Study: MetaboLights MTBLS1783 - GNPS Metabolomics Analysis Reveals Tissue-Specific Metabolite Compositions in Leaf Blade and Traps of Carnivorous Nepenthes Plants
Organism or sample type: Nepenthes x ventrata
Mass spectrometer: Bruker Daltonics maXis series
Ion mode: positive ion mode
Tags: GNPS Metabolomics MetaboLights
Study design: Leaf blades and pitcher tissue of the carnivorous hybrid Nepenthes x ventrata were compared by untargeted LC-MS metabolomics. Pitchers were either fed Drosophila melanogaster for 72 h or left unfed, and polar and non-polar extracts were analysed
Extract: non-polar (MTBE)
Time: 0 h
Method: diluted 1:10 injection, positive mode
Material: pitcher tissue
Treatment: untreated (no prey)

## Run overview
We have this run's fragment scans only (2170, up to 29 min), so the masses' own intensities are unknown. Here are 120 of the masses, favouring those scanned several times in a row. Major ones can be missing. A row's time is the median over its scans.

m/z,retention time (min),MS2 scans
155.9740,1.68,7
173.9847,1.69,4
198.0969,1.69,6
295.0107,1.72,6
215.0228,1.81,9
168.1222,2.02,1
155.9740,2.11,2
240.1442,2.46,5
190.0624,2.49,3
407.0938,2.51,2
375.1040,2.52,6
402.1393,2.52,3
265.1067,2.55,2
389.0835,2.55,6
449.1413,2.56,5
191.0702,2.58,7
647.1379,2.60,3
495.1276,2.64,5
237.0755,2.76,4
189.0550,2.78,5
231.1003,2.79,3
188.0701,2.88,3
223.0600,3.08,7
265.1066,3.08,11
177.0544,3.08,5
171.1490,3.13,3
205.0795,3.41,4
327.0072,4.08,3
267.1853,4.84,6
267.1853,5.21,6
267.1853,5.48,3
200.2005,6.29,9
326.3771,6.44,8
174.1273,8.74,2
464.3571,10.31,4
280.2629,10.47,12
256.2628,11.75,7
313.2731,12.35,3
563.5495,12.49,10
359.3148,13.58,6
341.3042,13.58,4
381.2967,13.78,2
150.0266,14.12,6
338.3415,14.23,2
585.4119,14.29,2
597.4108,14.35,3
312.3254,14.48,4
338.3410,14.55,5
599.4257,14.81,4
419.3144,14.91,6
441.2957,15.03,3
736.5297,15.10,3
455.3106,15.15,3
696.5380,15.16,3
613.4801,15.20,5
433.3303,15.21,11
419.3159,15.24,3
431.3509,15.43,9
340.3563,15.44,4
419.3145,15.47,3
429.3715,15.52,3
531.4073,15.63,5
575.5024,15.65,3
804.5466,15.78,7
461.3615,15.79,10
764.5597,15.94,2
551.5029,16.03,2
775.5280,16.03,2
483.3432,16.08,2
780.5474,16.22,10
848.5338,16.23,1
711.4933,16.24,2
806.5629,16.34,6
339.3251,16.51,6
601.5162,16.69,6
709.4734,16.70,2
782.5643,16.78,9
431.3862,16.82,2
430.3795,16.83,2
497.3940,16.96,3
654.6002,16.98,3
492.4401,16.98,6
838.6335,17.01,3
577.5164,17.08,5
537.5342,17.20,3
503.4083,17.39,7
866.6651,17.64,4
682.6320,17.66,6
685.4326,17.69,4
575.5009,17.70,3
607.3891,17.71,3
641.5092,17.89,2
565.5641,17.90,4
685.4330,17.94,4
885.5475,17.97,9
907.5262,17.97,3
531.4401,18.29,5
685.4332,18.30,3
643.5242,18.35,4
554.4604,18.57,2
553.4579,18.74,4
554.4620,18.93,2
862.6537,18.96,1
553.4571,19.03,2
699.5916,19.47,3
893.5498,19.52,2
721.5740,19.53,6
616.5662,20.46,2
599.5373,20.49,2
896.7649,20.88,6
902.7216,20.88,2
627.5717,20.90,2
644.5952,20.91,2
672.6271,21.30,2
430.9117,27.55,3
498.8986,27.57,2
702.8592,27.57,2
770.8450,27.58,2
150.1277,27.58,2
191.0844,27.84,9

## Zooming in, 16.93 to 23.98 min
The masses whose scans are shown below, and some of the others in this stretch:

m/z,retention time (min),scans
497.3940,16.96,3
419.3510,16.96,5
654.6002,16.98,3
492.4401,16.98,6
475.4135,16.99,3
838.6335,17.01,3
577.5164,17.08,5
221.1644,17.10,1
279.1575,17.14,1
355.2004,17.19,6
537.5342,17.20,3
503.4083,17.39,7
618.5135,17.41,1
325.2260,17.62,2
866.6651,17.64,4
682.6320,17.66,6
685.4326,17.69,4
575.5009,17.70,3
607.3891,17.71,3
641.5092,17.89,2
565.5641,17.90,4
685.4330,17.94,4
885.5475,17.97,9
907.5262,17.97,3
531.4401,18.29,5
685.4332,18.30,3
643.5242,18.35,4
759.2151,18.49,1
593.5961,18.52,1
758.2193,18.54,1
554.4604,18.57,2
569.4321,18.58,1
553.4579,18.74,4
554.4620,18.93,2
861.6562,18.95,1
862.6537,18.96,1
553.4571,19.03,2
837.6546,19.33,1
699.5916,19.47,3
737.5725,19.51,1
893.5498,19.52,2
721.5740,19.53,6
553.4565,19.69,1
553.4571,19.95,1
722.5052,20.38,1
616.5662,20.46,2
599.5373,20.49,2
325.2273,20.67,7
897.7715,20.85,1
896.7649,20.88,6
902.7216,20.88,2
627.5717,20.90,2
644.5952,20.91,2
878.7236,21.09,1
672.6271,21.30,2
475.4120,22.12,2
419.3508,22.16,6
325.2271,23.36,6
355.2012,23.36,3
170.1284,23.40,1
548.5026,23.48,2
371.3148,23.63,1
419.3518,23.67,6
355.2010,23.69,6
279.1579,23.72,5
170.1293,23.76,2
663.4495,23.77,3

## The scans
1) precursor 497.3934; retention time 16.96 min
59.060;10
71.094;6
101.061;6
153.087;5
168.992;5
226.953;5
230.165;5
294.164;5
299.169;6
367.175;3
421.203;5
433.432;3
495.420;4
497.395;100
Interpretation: Composition C31H54NaO3+; not identified further. This ion alone may not settle the call.

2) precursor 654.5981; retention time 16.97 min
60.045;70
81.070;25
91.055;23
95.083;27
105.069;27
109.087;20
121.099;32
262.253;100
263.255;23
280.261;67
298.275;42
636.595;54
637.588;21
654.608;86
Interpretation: Fragments with one fitting formula: 105.069 C8H9+, 91.055 C7H7+, 81.070 C6H9+, 60.045 C2H6NO+. Commonly read as 91.055 (benzyl or tropylium), though other structures fit. Formula candidates: C40H80NO5+, score 0.33. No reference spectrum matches.

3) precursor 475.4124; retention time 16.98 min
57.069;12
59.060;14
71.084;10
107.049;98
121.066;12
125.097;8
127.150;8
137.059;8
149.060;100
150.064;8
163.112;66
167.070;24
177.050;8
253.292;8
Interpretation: Tentative composition C31H55O3+. A better scan would help confirm this.
Ranked candidates for C31H54O3 [M+H]+:
octadecyl 3-(3-tert-butyl-4-hydroxyphenyl)propanoate, CCCCCCCCCCCCCCCCCCOC(=O)CCc1ccc(O)c(C(C)(C)C)c1 0.24
something else 0.76
Peak assignments:
107.049 = C7H7O+
137.059 = C8H9O2+
149.060 = C9H9O2+
163.112 = C11H15O+
167.070 = C9H11O3+

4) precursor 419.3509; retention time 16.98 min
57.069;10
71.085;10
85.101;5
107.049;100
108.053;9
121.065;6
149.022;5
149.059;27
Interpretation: Likely formula C27H46O3 ([M+H]+, ion C27H47O3+). Class: Fatty Acyls.
Ranked candidates for C27H46O3 [M+H]+:
octadecyl 3-(4-hydroxyphenyl)propanoate, CCCCCCCCCCCCCCCCCCOC(=O)CCc1ccc(O)cc1 0.29
something else 0.71
Peak assignments:
57.069 = C4H9+
71.085 = C5H11+
85.101 = C6H13+
107.049 = C7H7O+
121.065 = C8H9O+
149.059 = C9H9O2+

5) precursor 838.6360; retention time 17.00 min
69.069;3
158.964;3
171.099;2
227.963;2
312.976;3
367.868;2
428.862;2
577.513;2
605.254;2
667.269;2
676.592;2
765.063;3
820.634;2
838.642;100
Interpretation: Tentative composition C46H89NNaO10+.

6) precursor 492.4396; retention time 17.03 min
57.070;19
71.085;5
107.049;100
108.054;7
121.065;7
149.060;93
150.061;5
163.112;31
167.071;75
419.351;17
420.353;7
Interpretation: Tentatively octadecyl 3-(3-tert-butyl-4-hydroxyphenyl)propanoate, CCCCCCCCCCCCCCCCCCOC(=O)CCc1ccc(O)c(C(C)(C)C)c1 or a related isomer (C31H54O3, [M+NH4]+). Class: Fatty Acyls.
Peak assignments:
57.070 = C4H9+
71.085 = C5H11+
107.049 = C7H7O+
121.065 = C8H9O+
149.060 = C9H9O2+
163.112 = C11H15O+
167.071 = C9H11O3+
419.351 = C27H47O3+ (loss of C4H11N)

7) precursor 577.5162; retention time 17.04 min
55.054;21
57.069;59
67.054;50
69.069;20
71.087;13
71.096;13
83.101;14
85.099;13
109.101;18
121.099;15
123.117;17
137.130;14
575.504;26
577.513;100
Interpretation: Composition C37H69O4+; not identified further.

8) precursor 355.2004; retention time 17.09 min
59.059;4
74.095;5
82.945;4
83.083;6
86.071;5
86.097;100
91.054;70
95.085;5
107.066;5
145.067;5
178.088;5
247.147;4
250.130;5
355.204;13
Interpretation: Composition C21H27N2O3+; not identified further. A better scan would help confirm this.
Peak assignments:
86.097 = C5H12N+
91.054 = C7H7+
95.085 = C7H11+
247.147 = C19H19+
355.204 = precursor

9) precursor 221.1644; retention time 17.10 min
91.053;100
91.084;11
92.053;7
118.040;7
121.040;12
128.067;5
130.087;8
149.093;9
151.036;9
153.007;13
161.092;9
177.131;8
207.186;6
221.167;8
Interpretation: Composition C13H21N2O+; not identified further. A better scan would help confirm this.
Peak assignments:
91.053 = C7H7+
121.040 = C6H5N2O+
221.167 = precursor

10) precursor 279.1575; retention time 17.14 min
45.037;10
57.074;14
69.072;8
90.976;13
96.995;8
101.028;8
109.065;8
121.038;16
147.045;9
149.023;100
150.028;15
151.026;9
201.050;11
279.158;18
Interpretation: Tentatively Diisobutyl phthalate, CC(C)COC(=O)c1ccccc1C(=O)OCC(C)C or a related isomer (C16H22O4, [M+H]+). Class: Benzene and substituted derivatives.
Peak assignments:
109.065 = C7H9O+
149.023 = C8H5O3+
279.158 = precursor

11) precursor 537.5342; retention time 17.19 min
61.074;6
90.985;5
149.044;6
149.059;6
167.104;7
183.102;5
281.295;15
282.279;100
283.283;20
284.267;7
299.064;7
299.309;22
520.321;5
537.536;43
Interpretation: Tentatively N-[2-(hexadecanoylamino)ethyl]hexadecanamide, CCCCCCCCCCCCCCCC(=O)NCCNC(=O)CCCCCCCCCCCCCCC or a related isomer (C34H68N2O2, [M+H]+). A better scan would help confirm this.
Peak assignments:
281.295 = C18H37N2+
282.279 = C18H36NO+
537.536 = precursor

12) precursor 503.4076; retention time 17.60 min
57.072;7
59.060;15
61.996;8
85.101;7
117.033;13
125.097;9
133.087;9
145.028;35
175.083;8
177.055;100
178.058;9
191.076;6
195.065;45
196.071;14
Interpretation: Tentative composition C32H55O4+. A better scan would help confirm this.
Peak assignments:
85.101 = C6H13+
117.033 = C8H5O+
145.028 = C9H5O2+
177.055 = C10H9O3+
195.065 = C10H11O4+

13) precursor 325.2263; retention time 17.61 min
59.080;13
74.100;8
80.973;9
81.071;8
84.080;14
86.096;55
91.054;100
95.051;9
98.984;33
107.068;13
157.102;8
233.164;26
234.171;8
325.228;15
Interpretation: [M]+ of C21H29N2O, probably Denatonium, CC[N+](CC)(CC(=O)Nc1c(C)cccc1C)Cc1ccccc1.
Ranked candidates for C21H29N2O [M]+:
Denatonium, CC[N+](CC)(CC(=O)Nc1c(C)cccc1C)Cc1ccccc1 0.85
something else 0.15
Peak assignments:
81.071 = C6H9+
84.080 = C5H10N+
86.096 = C5H12N+
91.054 = C7H7+ benzyl/tropylium
233.164 = C14H21N2O+ (loss of C7H8)
325.228 = precursor

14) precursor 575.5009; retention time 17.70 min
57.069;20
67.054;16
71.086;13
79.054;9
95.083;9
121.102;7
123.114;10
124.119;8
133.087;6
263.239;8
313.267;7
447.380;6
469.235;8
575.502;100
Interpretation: Composition C37H67O4+; not identified further.

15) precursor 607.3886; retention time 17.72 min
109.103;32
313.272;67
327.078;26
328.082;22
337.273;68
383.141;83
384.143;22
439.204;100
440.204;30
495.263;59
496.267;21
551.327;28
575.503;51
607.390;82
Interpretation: Likely formula C38H55O4P ([M+H]+, ion C38H56O4P+).

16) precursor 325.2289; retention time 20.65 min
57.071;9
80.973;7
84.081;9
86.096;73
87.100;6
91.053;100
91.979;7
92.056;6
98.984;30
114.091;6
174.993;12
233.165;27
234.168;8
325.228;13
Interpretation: [M]+ of C21H29N2O, probably Denatonium, CC[N+](CC)(CC(=O)Nc1c(C)cccc1C)Cc1ccccc1.
Ranked candidates for C21H29N2O [M]+:
Denatonium, CC[N+](CC)(CC(=O)Nc1c(C)cccc1C)Cc1ccccc1 0.87
something else 0.13
Peak assignments:
57.071 = C4H9+
84.081 = C5H10N+
86.096 = C5H12N+
91.053 = C7H7+ benzyl/tropylium
114.091 = C6H12NO+
233.165 = C14H21N2O+ (loss of C7H8)
325.228 = precursor

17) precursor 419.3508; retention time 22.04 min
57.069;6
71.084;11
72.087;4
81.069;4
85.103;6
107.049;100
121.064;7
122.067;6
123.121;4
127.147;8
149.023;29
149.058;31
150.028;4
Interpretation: Likely formula C27H46O3 ([M+H]+, ion C27H47O3+).
Ranked candidates for C27H46O3 [M+H]+:
octadecyl 3-(4-hydroxyphenyl)propanoate, CCCCCCCCCCCCCCCCCCOC(=O)CCc1ccc(O)cc1 0.29
something else 0.71
Peak assignments:
57.069 = C4H9+
81.069 = C6H9+
107.049 = C7H7O+
121.064 = C8H9O+
127.147 = C9H19+
149.058 = C9H9O2+

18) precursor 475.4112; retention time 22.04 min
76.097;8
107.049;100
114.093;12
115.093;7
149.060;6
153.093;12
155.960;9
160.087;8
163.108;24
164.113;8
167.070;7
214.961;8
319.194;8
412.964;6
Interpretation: Likely formula C31H54O3 ([M+H]+, ion C31H55O3+). A better scan would help confirm this.
Ranked candidates for C31H54O3 [M+H]+:
tetradecyl 3-(3,5-ditert-butyl-4-hydroxyphenyl)propanoate, CCCCCCCCCCCCCCOC(=O)CCc1cc(C(C)(C)C)c(O)c(C(C)(C)C)c1 0.31
octadecyl 3-(3-tert-butyl-4-hydroxyphenyl)propanoate, CCCCCCCCCCCCCCCCCCOC(=O)CCc1ccc(O)c(C(C)(C)C)c1 0.11
CC(C)CCCCCCCCCCCOC(=O)CCc1cc(C(C)(C)C)c(O)c(C(C)(C)C)c1 0.05
something else 0.53
Peak assignments:
107.049 = C7H7O+
149.060 = C9H9O2+
167.070 = C9H11O3+

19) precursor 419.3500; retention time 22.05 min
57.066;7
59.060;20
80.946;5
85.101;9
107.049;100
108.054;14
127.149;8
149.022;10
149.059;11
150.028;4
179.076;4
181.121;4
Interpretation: Likely formula C27H46O3 ([M+H]+, ion C27H47O3+). A better scan would help confirm this.
Ranked candidates for C27H46O3 [M+H]+:
octadecyl 3-(4-hydroxyphenyl)propanoate, CCCCCCCCCCCCCCCCCCOC(=O)CCc1ccc(O)cc1 0.30
3-(4-octadecoxyphenyl)propanoic acid, CCCCCCCCCCCCCCCCCCOc1ccc(CCC(=O)O)cc1 0.03
something else 0.67
Peak assignments:
85.101 = C6H13+
107.049 = C7H7O+
127.149 = C9H19+
149.059 = C9H9O2+
181.121 = C11H17O2+

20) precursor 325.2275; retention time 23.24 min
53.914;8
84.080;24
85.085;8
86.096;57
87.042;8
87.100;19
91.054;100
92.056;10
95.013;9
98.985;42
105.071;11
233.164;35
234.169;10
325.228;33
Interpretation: [M]+ of C21H29N2O, probably Denatonium, CC[N+](CC)(CC(=O)Nc1c(C)cccc1C)Cc1ccccc1. Class: Carboxylic acids and derivatives. A better scan would help confirm this.
Ranked candidates for C21H29N2O [M]+:
Denatonium, CC[N+](CC)(CC(=O)Nc1c(C)cccc1C)Cc1ccccc1 0.82
something else 0.18
Peak assignments:
84.080 = C5H10N+
86.096 = C5H12N+
91.054 = C7H7+ benzyl/tropylium
233.164 = C14H21N2O+ (loss of C7H8)
325.228 = precursor

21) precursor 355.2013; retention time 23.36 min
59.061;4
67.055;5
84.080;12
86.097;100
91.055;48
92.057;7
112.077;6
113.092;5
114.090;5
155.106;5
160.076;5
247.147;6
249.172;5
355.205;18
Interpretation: Composition C21H27N2O3+; not identified further. A better scan would help confirm this.
Peak assignments:
59.061 = C2H7N2+
67.055 = C5H7+
84.080 = C5H10N+
86.097 = C5H12N+
91.055 = C7H7+
114.090 = C6H12NO+
155.106 = C9H15O2+
160.076 = C10H10NO+
247.147 = C19H19+
355.205 = precursor

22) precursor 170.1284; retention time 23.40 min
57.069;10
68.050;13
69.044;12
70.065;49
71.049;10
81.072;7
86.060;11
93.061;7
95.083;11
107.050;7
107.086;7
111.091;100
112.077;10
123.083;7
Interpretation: Likely formula C8H15N3O ([M+H]+, ion C8H16N3O+).
Ranked candidates for C8H15N3O [M+H]+:
3-(1-cyanopropan-2-ylamino)butanamide, CC(CC#N)NC(C)CC(N)=O 0.08
3-(3-cyanopropylamino)butanamide, CC(CC(N)=O)NCCCC#N 0.05
something else 0.87
Peak assignments:
57.069 = C4H9+
68.050 = C4H6N+
69.044 = C3H5N2+
70.065 = C4H8N+
71.049 = C4H7O+ (loss of C4H9N3)
86.060 = C4H8NO+ (loss of C4H8N2)
111.091 = C6H11N2+ (loss of C2H5NO)

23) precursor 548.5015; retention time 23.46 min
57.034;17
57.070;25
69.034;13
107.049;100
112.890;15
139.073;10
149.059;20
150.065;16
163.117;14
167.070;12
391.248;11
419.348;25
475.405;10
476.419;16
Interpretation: Tentative composition C35H66NO3+. A better scan would help confirm this.
Ranked candidates for C35H62O3 [M+NH4]+:
Irganox 1076, CCCCCCCCCCCCCCCCCCOC(=O)CCc1cc(C(C)(C)C)c(O)c(C(C)(C)C)c1 0.14
3-(4-hydroxyphenyl)propyl hexacosanoate, CCCCCCCCCCCCCCCCCCCCCCCCCC(=O)OCCCc1ccc(O)cc1 0.09
hexacosyl 3-(4-hydroxyphenyl)propanoate, CCCCCCCCCCCCCCCCCCCCCCCCCCOC(=O)CCc1ccc(O)cc1 0.07
docosyl 3-(3-tert-butyl-4-hydroxyphenyl)propanoate, CCCCCCCCCCCCCCCCCCCCCCOC(=O)CCc1ccc(O)c(C(C)(C)C)c1 0.03
something else 0.67
Peak assignments:
57.034 = C3H5O+
57.070 = C4H9+
69.034 = C4H5O+
107.049 = C7H7O+
149.059 = C9H9O2+
167.070 = C9H11O3+
476.419 = C31H56O3+•

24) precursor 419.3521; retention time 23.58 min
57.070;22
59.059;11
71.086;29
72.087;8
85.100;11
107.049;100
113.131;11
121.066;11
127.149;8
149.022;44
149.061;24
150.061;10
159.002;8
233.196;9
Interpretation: Likely formula C27H46O3 ([M+H]+, ion C27H47O3+). A better scan would help confirm this.
Ranked candidates for C27H46O3 [M+H]+:
octadecyl 3-(4-hydroxyphenyl)propanoate, CCCCCCCCCCCCCCCCCCOC(=O)CCc1ccc(O)cc1 0.30
3-(4-octadecoxyphenyl)propanoic acid, CCCCCCCCCCCCCCCCCCOc1ccc(CCC(=O)O)cc1 0.03
something else 0.67
Peak assignments:
57.070 = C4H9+
71.086 = C5H11+
85.100 = C6H13+
107.049 = C7H7O+
113.131 = C8H17+
149.061 = C9H9O2+

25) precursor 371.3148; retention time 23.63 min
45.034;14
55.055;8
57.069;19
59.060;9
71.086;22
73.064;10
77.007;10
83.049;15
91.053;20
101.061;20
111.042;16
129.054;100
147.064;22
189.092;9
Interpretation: Tentatively bis(2-ethylhexyl) 2-propylpropanedioate, CCCCC(CC)COC(=O)C(CCC)C(=O)OCC(CC)CCCC or a related isomer (C22H42O4, [M+H]+).
Peak assignments:
45.034 = C2H5O+
55.055 = C4H7+
57.069 = C4H9+
71.086 = C5H11+
73.064 = C4H9O+
83.049 = C5H7O+
91.053 = C7H7+
101.061 = C5H9O2+
129.054 = C6H9O3+
147.064 = C6H11O4+

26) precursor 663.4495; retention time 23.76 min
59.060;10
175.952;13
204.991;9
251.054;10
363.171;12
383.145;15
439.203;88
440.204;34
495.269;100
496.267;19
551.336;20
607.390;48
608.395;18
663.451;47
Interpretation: Likely formula C42H63O4P ([M+H]+, ion C42H64O4P+).
Ranked candidates for C42H63O4P [M+H]+:
Tris(2,4-di-tert-butylphenyl)phosphate, CC(C)(C)c1ccc(OP(=O)(Oc2ccc(C(C)(C)C)cc2C(C)(C)C)Oc2ccc(C(C)(C)C)cc2C(C)(C)C)c(C(C)(C)C)c1 0.43
tris(2,5-ditert-butylphenyl) phosphate, CC(C)(C)c1ccc(C(C)(C)C)c(OP(=O)(Oc2cc(C(C)(C)C)ccc2C(C)(C)C)Oc2cc(C(C)(C)C)ccc2C(C)(C)C)c1 0.03
tris(2,6-ditert-butylphenyl) phosphate, CC(C)(C)c1cccc(C(C)(C)C)c1OP(=O)(Oc1c(C(C)(C)C)cccc1C(C)(C)C)Oc1c(C(C)(C)C)cccc1C(C)(C)C 0.03
something else 0.51
Peak assignments:
363.171 = C20H28O4P+
439.203 = C26H32O4P+
495.269 = C30H40O4P+
607.390 = C38H56O4P+ (loss of C4H8)
663.451 = precursor

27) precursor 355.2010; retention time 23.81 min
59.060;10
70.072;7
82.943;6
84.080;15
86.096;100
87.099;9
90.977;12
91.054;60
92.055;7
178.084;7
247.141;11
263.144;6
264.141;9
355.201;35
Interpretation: Fragments with one fitting formula: 91.054 C7H7+, 86.096 C5H12N+, 84.080 C5H10N+, 59.060 C2H7N2+. Commonly read as 91.054 (benzyl or tropylium), 86.096 (leucine or isoleucine immonium), 84.080 (lysine or pipecolate immonium), though other structures fit. No formula scored well. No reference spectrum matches.

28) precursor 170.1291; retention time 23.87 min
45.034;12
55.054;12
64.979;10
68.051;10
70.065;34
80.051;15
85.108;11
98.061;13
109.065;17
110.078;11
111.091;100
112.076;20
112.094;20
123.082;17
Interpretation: Likely formula C8H15N3O ([M+H]+, ion C8H16N3O+). A better scan would help confirm this.
Peak assignments:
45.034 = C2H5O+
55.054 = C4H7+
70.065 = C4H8N+
98.061 = C5H8NO+ (loss of C3H8N2)
109.065 = C7H9O+ (loss of CH7N3)
111.091 = C6H11N2+ (loss of C2H5NO)
112.076 = C6H10NO+ (loss of C2H6N2)

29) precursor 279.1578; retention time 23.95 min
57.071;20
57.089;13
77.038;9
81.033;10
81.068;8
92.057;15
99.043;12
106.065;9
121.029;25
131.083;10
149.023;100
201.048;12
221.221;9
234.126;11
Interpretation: Likely formula C16H22O4 ([M+H]+, ion C16H23O4+). Class: Benzene and substituted derivatives.
Ranked candidates for C16H22O4 [M+H]+:
Dibutyl phthalate, CCCCOC(=O)c1ccccc1C(=O)OCCCC 0.26
Diisobutyl phthalate, CC(C)COC(=O)c1ccccc1C(=O)OCC(C)C 0.08
Octyl hydrogen phthalate, CCCCCCCCOC(=O)c1ccccc1C(=O)O 0.05
Butyl isobutyl phthalate, CCCCOC(=O)c1ccccc1C(=O)OCC(C)C 0.04
something else 0.57
Peak assignments:
57.071 = C4H9+
77.038 = C6H5+
81.033 = C5H5O+
121.029 = C7H5O2+
149.023 = C8H5O3+
234.126 = C14H18O3+•

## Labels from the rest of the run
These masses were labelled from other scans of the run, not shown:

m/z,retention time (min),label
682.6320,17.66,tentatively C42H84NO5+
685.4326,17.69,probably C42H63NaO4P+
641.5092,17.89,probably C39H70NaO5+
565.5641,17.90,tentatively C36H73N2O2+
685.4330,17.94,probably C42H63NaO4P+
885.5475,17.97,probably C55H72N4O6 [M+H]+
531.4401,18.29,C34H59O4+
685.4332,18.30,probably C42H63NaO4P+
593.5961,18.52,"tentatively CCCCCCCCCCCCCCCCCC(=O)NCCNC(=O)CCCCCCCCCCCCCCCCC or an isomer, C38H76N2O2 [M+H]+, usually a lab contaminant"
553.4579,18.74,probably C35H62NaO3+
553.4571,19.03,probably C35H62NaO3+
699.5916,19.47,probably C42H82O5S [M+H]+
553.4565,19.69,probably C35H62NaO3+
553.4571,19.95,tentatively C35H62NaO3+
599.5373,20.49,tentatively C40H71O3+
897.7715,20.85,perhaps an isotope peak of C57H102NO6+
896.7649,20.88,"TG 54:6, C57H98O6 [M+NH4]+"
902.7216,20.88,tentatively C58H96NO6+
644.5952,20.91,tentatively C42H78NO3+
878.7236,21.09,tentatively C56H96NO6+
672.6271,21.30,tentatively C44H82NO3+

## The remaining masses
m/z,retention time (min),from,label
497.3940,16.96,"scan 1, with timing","probably [M+Na]+ of the molecule that gives 492.4401 (C31H54O3), usually a lab contaminant"
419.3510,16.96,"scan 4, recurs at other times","probably C27H46O3 [M+H]+ (perhaps background, or a peak's tail)"
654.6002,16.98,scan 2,unlabelled
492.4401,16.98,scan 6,"tentatively octadecyl 3-(3-tert-butyl-4-hydroxyphenyl)propanoate or an isomer, C31H54O3 [M+NH4]+, usually a lab contaminant"
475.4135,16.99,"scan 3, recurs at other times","tentatively C31H55O3+ (perhaps background, or a peak's tail)"
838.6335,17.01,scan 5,tentatively C46H89NNaO10+
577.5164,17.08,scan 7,probably C37H69O4+
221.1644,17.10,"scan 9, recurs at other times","probably C13H21N2O+ (perhaps background, or a peak's tail)"
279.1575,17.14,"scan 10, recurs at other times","tentatively Diisobutyl phthalate or an isomer, C16H22O4 [M+H]+, usually a lab contaminant (perhaps background, or a peak's tail)"
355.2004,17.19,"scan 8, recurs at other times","probably C21H27N2O3+ (perhaps background, or a peak's tail)"
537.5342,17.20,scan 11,"tentatively N-[2-(hexadecanoylamino)ethyl]hexadecanamide or an isomer, C34H68N2O2 [M+H]+, usually a lab contaminant"
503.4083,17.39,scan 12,tentatively C32H55O4+
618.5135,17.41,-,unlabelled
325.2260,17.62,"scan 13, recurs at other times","likely Denatonium, C21H29N2O [M]+, usually a lab contaminant (perhaps background, or a peak's tail)"
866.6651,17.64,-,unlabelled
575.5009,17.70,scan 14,probably C37H67O4+
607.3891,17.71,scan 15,probably C38H55O4P [M+H]+
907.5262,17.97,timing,probably [M+Na]+ of the molecule that gives 885.5475 (C55H72N4O6)
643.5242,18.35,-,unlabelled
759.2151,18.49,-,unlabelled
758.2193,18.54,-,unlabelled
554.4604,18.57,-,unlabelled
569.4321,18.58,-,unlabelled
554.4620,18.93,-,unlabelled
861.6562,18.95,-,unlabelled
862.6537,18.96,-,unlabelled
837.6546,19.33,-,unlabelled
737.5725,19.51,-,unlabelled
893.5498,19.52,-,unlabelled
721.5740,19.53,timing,probably [M+Na]+ of the molecule that gives 699.5916 (C42H82O5S)
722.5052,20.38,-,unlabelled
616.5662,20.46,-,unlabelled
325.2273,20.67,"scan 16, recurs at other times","likely Denatonium, C21H29N2O [M]+, usually a lab contaminant (perhaps background, or a peak's tail)"
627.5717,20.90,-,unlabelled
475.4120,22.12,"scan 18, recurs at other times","probably C31H54O3 [M+H]+ (perhaps background, or a peak's tail)"
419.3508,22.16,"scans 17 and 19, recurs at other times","probably C27H46O3 [M+H]+ (perhaps background, or a peak's tail)"
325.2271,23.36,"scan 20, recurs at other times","likely Denatonium, C21H29N2O [M]+, usually a lab contaminant (perhaps background, or a peak's tail)"
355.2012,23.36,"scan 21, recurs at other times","probably C21H27N2O3+ (perhaps background, or a peak's tail)"
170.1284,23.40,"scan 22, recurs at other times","probably C8H15N3O [M+H]+ (perhaps background, or a peak's tail)"
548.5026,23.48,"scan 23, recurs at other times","tentatively C35H66NO3+ (perhaps background, or a peak's tail)"
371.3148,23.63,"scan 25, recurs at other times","tentatively bis(2-ethylhexyl) 2-propylpropanedioate or an isomer, C22H42O4 [M+H]+ (perhaps background, or a peak's tail)"
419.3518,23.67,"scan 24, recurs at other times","probably C27H46O3 [M+H]+ (perhaps background, or a peak's tail)"
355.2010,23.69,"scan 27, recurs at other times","unlabelled (perhaps background, or a peak's tail)"
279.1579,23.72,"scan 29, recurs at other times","probably C16H22O4 [M+H]+ (perhaps background, or a peak's tail)"
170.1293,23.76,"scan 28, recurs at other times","probably C8H15N3O [M+H]+ (perhaps background, or a peak's tail)"
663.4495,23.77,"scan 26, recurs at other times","probably C42H63O4P [M+H]+ (perhaps background, or a peak's tail)"

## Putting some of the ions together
- At 16.98 min, 2 masses probably come from one molecule, tentatively octadecyl 3-(3-tert-butyl-4-hydroxyphenyl)propanoate or an isomer (C31H54O3), usually a lab contaminant: 492.4401 [M+NH4]+ and 497.3940 [M+Na]+.
- At 17.97 min, 2 masses probably come from one molecule, C55H72N4O6: 885.5475 [M+H]+ and 907.5262 [M+Na]+.
- At 19.47 min, 2 masses probably come from one molecule, C42H82O5S: 699.5916 [M+H]+ and 721.5740 [M+Na]+.